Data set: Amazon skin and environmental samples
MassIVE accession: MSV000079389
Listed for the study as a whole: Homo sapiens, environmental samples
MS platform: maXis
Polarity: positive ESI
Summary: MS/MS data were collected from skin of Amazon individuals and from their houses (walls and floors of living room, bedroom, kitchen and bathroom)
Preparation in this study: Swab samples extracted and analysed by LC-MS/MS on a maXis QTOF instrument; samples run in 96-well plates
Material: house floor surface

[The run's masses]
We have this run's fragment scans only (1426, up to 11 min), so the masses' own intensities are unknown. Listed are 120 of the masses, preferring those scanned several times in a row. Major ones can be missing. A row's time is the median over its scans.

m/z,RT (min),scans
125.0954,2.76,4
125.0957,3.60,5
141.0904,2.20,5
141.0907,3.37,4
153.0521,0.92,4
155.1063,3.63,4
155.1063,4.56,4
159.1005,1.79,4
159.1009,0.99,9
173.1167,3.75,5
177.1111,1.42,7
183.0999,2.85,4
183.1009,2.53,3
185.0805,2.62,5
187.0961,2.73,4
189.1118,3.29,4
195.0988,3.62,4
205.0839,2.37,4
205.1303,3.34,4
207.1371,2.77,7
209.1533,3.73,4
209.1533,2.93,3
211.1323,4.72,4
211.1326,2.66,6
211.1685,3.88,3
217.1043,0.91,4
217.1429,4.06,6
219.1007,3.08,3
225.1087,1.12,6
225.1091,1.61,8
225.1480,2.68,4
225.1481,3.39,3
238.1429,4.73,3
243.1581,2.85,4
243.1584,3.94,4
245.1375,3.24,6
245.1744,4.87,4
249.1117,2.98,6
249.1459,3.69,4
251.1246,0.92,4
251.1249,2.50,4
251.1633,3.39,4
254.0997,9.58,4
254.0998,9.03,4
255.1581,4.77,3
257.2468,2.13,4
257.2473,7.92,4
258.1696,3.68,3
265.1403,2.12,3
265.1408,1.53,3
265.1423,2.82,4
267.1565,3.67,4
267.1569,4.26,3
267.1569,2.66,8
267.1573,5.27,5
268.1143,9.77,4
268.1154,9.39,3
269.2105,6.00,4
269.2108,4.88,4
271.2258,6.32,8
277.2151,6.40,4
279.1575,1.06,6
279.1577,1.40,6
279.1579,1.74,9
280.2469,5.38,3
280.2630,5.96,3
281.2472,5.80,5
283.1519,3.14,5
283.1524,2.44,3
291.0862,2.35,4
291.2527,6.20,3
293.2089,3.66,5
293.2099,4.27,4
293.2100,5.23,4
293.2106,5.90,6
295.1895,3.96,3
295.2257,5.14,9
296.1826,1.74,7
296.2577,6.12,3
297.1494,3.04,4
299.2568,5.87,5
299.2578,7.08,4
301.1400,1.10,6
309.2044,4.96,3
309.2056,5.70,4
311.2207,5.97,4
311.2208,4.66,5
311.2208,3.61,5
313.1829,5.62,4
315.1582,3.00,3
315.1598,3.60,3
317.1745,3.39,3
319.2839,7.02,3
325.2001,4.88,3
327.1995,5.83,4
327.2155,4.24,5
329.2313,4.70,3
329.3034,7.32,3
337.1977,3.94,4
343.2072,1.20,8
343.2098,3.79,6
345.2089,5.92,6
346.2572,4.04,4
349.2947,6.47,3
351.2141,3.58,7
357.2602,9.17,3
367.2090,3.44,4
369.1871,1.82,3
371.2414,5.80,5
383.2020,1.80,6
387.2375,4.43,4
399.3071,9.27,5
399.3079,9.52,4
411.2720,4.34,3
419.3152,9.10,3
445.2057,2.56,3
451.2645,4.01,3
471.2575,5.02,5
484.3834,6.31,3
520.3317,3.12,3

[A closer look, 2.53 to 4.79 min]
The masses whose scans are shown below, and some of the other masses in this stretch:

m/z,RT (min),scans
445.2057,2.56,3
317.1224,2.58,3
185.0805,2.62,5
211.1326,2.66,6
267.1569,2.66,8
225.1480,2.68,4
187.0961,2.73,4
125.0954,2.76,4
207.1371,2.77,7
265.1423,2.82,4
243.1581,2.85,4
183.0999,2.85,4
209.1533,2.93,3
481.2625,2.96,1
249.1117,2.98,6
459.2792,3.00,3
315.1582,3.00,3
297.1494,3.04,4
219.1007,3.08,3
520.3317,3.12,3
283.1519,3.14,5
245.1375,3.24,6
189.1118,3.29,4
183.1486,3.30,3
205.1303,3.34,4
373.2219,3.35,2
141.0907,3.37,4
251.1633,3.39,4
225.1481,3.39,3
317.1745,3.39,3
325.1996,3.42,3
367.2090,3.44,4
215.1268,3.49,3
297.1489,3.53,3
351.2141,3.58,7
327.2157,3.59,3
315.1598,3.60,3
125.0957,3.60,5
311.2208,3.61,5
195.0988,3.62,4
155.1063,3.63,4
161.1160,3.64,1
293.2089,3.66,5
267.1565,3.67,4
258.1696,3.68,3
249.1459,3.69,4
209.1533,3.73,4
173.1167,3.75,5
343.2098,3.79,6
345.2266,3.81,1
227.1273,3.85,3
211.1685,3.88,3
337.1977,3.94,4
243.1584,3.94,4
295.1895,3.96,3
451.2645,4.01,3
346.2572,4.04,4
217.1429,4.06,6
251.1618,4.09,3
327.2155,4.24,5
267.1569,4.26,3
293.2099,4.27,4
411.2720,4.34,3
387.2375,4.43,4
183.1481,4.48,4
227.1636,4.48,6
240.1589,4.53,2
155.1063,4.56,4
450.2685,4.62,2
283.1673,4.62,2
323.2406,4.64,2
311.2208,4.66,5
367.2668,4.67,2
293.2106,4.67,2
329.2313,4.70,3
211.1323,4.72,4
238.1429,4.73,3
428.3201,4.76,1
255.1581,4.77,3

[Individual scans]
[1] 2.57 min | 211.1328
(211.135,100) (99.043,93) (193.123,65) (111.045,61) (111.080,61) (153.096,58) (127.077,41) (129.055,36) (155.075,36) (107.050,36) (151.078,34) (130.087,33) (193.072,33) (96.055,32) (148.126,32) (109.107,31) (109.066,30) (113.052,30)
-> By mass alone: 129.055 C6H9O3+, 111.045 C6H7O2+, 109.066 C7H9O+. No confident formula. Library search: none.

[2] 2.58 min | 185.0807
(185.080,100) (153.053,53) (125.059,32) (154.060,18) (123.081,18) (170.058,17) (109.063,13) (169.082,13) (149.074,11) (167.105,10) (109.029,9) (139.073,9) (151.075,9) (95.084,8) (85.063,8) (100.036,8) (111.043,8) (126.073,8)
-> Composition C9H13O4+; not identified further.

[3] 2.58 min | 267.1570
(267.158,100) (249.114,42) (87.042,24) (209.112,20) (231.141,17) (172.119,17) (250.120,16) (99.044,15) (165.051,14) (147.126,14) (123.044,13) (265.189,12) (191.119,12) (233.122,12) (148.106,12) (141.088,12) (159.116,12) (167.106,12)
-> By mass alone: 172.119 C6H14N5O+, 159.116 C12H15+. No confident formula. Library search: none.

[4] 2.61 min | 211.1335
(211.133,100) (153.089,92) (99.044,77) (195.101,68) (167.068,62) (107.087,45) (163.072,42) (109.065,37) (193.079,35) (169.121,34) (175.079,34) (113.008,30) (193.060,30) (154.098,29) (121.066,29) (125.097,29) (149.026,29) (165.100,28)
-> Best ion formula, uncertain: C12H19O3+. Much of the strong signal is not assigned to this ion.

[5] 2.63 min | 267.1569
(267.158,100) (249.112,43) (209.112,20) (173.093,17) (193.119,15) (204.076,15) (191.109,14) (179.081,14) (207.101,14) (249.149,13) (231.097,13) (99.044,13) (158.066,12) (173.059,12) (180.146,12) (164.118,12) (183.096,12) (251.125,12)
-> Best ion formula, uncertain: C13H24NaO4+. The call may need more than this one scan.

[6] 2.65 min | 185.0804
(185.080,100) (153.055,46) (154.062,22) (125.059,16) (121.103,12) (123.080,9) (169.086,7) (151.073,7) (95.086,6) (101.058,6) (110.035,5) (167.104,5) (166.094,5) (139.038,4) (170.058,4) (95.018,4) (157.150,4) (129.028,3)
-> Composition C9H13O4+; not identified further. Confidence 0.99.
Peak formulas, by exact mass:
  95.086: C7H11+ loss of C2H2O4
  123.080: C8H11O+ loss of CH2O3
  125.059: C7H9O2+ loss of C2H4O2
  153.055: C8H9O3+ loss of CH4O
  154.062: C8H10O3+•
  185.080: precursor
Chance of each structure for C9H12O4 [M+H]+:
  3,4,5-Trimethoxyphenol, COc1cc(O)cc(OC)c1OC, p=24%
  2,4,5-trimethoxyphenol, COc1cc(OC)c(OC)cc1O, p=6%
  other, p=70%

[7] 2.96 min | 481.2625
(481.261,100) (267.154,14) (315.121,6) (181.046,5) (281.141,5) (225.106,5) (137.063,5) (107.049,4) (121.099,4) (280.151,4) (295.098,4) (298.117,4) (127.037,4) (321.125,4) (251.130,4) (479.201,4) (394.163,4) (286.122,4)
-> Best ion formula, uncertain: C20H42NaO11+. This ion alone may not settle the call.

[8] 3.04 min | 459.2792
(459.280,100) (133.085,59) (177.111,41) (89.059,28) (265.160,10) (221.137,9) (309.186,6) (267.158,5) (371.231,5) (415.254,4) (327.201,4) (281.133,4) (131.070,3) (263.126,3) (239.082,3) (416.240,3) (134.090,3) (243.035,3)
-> Formula C20H42O11, ion [M+H]+. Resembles decaethylene glycol (OCCOCCOCCOCCOCCOCCOCCOCCOCCOCCO) but not peak for peak; possibly an isomer.
Peak formulas, by exact mass:
  89.059: C4H9O2+
  131.070: C6H11O3+
  133.085: C6H13O3+
  177.111: C8H17O4+
  221.137: C10H21O5+
  327.201: C14H31O8+ loss of C6H12O3
  415.254: C18H39O10+ loss of C2H4O
  459.280: precursor

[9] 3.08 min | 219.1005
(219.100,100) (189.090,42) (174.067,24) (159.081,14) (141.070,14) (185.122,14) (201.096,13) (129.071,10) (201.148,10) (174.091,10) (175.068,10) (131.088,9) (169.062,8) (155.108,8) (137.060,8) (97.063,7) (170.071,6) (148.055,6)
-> Composition C13H15O3+; not identified further. A better scan would help confirm this.

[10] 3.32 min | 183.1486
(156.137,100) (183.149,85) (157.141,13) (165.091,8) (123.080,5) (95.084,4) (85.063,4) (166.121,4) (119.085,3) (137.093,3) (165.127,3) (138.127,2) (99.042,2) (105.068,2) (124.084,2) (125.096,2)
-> Ion C10H19N2O+, likely [M+H]+ of C10H18N2O; structure open. Confidence 0.94.
Peak formulas, by exact mass:
  123.080: C8H11O+ loss of C2H8N2
  156.137: C9H18NO+ loss of HCN
  183.149: precursor

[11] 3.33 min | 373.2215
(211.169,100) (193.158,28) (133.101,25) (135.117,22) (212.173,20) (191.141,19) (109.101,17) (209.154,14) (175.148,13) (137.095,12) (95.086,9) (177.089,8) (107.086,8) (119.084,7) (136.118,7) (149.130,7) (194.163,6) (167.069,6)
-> C19H32O7, [M+H]+: OCC1OC(OC(C)CCC2=C(C)CC(=O)CC2(C)C)C(O)C(O)C1O or an isomer (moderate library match). Alternative with the same formula: 3,5,5-Trimethyl-4-[3-(beta-D-glucopyranosyloxy)butyl]-2-cyclohexene-1-one (CC1=CC(=O)CC(C)(C)C1CCC(C)OC1OC(CO)C(O)C(O)C1O).
Peak formulas, by exact mass:
  95.086: C7H11+
  107.086: C8H11+
  109.101: C8H13+
  133.101: C10H13+
  135.117: C10H15+
  175.148: C13H19+ loss of C6H14O7
  193.158: C13H21O+ loss of C6H12O6
  211.169: C13H23O2+ loss of C6H10O5

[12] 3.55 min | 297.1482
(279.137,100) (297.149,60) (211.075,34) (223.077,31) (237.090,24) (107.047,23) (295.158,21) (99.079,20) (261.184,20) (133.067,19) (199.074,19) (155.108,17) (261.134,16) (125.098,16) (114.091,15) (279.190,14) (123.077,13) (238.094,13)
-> Composition C19H21O3+; not identified further. Confidence 0.95.
Peak formulas, by exact mass:
  99.079: C6H11O+ loss of C13H10O2
  199.074: C13H11O2+ loss of C6H10O
  211.075: C14H11O2+ loss of C5H10O
  237.090: C16H13O2+ loss of C3H8O
  279.137: C19H19O2+ loss of H2O
  297.149: precursor

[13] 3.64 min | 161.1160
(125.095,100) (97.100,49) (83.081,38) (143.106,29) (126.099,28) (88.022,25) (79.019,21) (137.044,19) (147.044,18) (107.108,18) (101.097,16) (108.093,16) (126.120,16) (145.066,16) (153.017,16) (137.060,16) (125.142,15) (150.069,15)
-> Precursor loses H2O to 143.106, 2 H2O to 125.095, CH2O2 + H2O to 97.100. No confident formula. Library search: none.

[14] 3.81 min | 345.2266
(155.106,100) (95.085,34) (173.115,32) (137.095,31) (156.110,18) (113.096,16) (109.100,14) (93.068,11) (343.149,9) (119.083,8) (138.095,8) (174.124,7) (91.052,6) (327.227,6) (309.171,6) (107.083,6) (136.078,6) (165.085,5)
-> Composition C18H33O6+; not identified further. Confidence 0.90.
Peak formulas, by exact mass:
  95.085: C7H11+
  113.096: C7H13O+
  155.106: C9H15O2+ loss of C9H18O4

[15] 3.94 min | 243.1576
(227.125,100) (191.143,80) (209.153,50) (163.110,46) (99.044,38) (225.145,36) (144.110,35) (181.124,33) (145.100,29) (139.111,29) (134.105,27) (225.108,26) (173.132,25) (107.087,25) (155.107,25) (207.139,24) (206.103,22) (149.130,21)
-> Best ion formula, uncertain: C13H23O4+. A better scan would help confirm this.

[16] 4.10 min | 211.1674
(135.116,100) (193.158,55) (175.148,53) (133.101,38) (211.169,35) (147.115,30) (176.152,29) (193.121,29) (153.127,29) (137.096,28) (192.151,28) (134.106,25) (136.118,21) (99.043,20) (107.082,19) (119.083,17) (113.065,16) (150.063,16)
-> Precursor loses H2O to 193.158. No confident formula. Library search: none.

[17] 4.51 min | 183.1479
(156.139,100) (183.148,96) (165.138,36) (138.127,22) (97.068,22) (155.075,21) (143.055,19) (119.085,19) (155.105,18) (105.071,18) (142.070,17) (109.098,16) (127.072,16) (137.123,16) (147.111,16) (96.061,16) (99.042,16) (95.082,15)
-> Precursor loses H2O to 165.138, CH3NO to 138.127. By mass alone: 165.138 C10H17N2+, 156.139 C9H18NO+, 138.127 C9H16N+. No confident formula. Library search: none.

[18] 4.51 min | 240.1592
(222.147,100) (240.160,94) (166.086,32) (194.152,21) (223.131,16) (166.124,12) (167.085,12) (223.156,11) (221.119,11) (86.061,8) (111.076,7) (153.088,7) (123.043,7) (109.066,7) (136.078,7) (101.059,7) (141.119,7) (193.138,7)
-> Ion C13H22NO3+, likely [M+H]+ of C13H21NO3; structure open. A better scan would help confirm this. Confidence 0.77.
Peak formulas, by exact mass:
  101.059: C5H9O2+ loss of C8H13NO
  109.066: C7H9O+ loss of C6H13NO2
  166.086: C9H12NO2+ loss of C4H10O
  222.147: C13H20NO2+ loss of H2O
  223.156: C13H21NO2+•
  240.160: precursor

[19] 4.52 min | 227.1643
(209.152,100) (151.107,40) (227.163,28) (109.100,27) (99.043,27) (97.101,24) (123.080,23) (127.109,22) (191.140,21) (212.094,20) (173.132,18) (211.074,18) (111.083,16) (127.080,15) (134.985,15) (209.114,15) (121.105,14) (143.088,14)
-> Composition C13H23O3+; not identified further. Much of the strong signal is not assigned to this ion.

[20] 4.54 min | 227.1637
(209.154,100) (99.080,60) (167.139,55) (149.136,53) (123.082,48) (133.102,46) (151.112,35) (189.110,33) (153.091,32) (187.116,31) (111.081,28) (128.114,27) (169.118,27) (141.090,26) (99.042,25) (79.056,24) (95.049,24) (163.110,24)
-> By mass alone: 111.081 C7H11O+. No confident formula. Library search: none.

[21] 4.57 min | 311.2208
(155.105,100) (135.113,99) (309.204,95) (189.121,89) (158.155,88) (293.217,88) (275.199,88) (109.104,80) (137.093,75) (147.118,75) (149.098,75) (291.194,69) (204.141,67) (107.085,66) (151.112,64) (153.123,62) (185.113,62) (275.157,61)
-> Composition C18H31O4+; not identified further. A better scan would help confirm this. Much of the strong signal is not assigned to this ion.

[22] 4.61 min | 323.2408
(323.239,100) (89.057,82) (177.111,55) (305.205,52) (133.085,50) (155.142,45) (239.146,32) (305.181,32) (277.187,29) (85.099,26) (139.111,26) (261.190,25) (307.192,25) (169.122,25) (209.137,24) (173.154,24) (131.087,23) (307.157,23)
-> No confident formula. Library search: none.

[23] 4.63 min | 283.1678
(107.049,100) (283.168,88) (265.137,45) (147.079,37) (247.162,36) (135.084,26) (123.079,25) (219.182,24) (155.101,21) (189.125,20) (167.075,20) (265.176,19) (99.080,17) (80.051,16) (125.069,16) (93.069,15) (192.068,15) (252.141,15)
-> Composition C19H23O2+; not identified further. A better scan would help confirm this. Much of the strong signal is not assigned to this ion.

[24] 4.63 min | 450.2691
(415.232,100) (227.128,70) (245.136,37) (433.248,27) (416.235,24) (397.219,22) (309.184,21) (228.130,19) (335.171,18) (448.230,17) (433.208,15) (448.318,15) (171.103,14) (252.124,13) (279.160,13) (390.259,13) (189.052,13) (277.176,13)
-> Composition C21H40NO9+; not identified further. A better scan would help confirm this.

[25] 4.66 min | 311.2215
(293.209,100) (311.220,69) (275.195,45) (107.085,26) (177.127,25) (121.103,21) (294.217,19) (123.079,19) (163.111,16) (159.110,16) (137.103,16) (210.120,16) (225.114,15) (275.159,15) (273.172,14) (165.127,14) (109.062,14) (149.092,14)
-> Ion C18H31O4+, likely [M+H]+ of C18H30O4; structure open.

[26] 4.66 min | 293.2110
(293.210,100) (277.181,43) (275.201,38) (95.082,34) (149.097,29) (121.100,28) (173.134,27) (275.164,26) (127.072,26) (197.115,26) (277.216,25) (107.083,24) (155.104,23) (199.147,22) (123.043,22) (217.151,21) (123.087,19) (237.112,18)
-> Composition C18H29O3+; not identified further.

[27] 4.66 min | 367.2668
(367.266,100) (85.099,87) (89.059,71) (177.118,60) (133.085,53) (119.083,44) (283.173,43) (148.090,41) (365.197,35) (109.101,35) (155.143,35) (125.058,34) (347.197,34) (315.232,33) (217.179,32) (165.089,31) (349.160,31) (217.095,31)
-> By mass alone: 109.101 C8H13+, 89.059 C4H9O2+. Commonly read as 89.059 (polyethylene glycol unit), though other structures fit. No confident formula. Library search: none.

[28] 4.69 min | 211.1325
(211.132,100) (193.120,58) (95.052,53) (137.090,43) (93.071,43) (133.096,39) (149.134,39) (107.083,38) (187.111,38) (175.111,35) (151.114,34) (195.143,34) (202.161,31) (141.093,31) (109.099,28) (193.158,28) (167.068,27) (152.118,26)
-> Composition C12H19O3+; not identified further. Much of the strong signal is not assigned to this ion.

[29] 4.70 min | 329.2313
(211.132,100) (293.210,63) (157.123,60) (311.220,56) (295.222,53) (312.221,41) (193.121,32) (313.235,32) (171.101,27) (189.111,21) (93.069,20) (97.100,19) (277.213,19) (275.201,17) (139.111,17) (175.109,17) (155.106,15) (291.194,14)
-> Ion C18H33O5+, likely [M+H]+ of C18H32O5; structure open. Confidence 0.80.
Peak formulas, by exact mass:
  139.111: C9H15O+ loss of C9H18O4
  155.106: C9H15O2+ loss of C9H18O3
  157.123: C9H17O2+ loss of C9H16O3
  171.101: C9H15O3+ loss of C9H18O2
  211.132: C12H19O3+ loss of C6H14O2
  275.201: C18H27O2+ loss of 3 H2O
  293.210: C18H29O3+ loss of 2 H2O
  311.220: C18H31O4+ loss of H2O

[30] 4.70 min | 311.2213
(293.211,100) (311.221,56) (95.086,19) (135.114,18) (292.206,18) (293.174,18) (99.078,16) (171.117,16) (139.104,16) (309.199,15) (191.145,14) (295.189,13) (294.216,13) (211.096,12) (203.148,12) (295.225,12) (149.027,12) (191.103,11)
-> Best ion formula, uncertain: C18H31O4+.

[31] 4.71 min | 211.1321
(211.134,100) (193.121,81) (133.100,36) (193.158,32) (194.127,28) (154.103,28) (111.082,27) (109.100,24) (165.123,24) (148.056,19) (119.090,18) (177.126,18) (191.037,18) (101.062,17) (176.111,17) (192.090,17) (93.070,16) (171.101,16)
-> Composition C12H19O3+; not identified further. A better scan would help confirm this.

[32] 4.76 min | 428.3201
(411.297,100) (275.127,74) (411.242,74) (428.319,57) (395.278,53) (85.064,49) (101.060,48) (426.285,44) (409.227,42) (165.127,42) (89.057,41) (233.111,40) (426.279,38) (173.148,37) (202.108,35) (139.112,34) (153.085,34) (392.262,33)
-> By mass alone: 139.112 C9H15O+. No confident formula. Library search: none.

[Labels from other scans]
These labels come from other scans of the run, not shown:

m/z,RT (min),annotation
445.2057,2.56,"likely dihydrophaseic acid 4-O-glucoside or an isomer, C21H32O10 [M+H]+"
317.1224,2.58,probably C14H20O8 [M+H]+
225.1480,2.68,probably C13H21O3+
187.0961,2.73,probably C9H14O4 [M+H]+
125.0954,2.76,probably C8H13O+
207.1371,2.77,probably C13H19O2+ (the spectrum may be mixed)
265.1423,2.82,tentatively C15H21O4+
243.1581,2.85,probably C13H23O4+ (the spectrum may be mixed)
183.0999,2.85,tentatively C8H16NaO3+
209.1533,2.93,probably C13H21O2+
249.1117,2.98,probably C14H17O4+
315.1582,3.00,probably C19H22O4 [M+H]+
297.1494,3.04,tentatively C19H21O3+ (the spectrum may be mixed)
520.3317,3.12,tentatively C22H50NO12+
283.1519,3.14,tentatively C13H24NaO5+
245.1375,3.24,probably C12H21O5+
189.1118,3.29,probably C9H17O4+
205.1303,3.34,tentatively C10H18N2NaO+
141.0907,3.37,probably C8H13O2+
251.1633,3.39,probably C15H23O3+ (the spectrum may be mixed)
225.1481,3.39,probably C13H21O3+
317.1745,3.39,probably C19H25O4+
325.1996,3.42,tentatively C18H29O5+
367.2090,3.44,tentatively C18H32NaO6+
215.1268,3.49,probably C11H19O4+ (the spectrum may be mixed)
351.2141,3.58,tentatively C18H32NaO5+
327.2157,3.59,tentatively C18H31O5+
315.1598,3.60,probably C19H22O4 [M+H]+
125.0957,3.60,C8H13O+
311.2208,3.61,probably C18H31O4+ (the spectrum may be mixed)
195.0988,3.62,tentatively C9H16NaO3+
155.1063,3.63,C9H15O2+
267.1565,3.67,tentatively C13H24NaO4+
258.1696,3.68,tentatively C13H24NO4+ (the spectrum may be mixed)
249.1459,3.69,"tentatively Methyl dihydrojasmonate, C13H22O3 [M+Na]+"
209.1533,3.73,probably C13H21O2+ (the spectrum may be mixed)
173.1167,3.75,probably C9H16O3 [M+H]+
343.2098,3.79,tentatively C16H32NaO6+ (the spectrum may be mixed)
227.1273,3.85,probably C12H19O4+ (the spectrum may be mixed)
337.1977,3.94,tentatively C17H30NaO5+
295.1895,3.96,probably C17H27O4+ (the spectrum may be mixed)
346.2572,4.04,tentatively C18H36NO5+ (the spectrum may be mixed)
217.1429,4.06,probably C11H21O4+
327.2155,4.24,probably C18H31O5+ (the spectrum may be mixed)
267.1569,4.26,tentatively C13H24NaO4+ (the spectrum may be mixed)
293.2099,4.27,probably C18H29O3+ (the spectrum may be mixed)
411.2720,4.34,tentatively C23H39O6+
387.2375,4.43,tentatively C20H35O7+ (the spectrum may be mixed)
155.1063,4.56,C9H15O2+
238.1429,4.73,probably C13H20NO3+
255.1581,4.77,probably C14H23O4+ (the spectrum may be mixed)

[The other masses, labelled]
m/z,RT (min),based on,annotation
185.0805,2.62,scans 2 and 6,probably C9H13O4+
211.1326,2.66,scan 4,tentatively C12H19O3+ (the spectrum may be mixed)
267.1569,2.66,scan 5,tentatively C13H24NaO4+
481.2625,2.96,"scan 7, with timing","probably [M+Na]+ of the molecule that gives 459.2792 (tentatively decaethylene glycol or an isomer), usually a lab contaminant"
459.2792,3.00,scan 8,"tentatively decaethylene glycol or an isomer, C20H42O11 [M+H]+, usually a lab contaminant"
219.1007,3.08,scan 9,probably C13H15O3+
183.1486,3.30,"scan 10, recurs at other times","probably C10H18N2O [M+H]+ (perhaps background, or a peak's tail)"
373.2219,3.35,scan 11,"tentatively CC1=C(CCC(C)OC2OC(CO)C(O)C(O)C2O)C(C)(C)CC(=O)C1 or an isomer, C19H32O7 [M+H]+"
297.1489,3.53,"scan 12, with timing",probably [M+H-H2O]+ of the molecule that gives 315.1598 (C19H22O4)
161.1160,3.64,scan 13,unknown
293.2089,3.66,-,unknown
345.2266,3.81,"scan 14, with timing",probably [2M+H]+ of the molecule that gives 173.1167 (C9H16O3)
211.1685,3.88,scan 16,unknown
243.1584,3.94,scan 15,tentatively C13H23O4+
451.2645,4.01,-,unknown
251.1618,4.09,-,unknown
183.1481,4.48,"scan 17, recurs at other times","unknown (perhaps background, or a peak's tail)"
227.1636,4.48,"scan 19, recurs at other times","probably C13H23O3+ (the spectrum may be mixed) (perhaps background, or a peak's tail)"
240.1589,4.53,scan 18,probably C13H21NO3 [M+H]+
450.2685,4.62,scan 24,probably C21H40NO9+
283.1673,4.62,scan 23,probably C19H23O2+ (the spectrum may be mixed)
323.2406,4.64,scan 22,unknown
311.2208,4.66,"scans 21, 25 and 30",probably C18H30O4 [M+H]+
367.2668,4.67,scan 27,unknown
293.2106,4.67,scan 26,probably C18H29O3+
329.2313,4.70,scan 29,probably C18H32O5 [M+H]+
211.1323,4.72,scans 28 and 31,probably C12H19O3+ (the spectrum may be mixed)
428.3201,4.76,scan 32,unknown

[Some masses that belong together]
- At 3.00 min, 2 masses probably come from one molecule, tentatively decaethylene glycol or an isomer (C20H42O11), usually a lab contaminant: 459.2792 [M+H]+ and 481.2625 [M+Na]+.
- At 3.60 min, 2 masses probably come from one molecule, C19H22O4: 315.1598 [M+H]+ and 297.1489 [M+H-H2O]+.
- At 3.75 min, 2 masses probably come from one molecule, C9H16O3: 173.1167 [M+H]+ and 345.2266 [2M+H]+.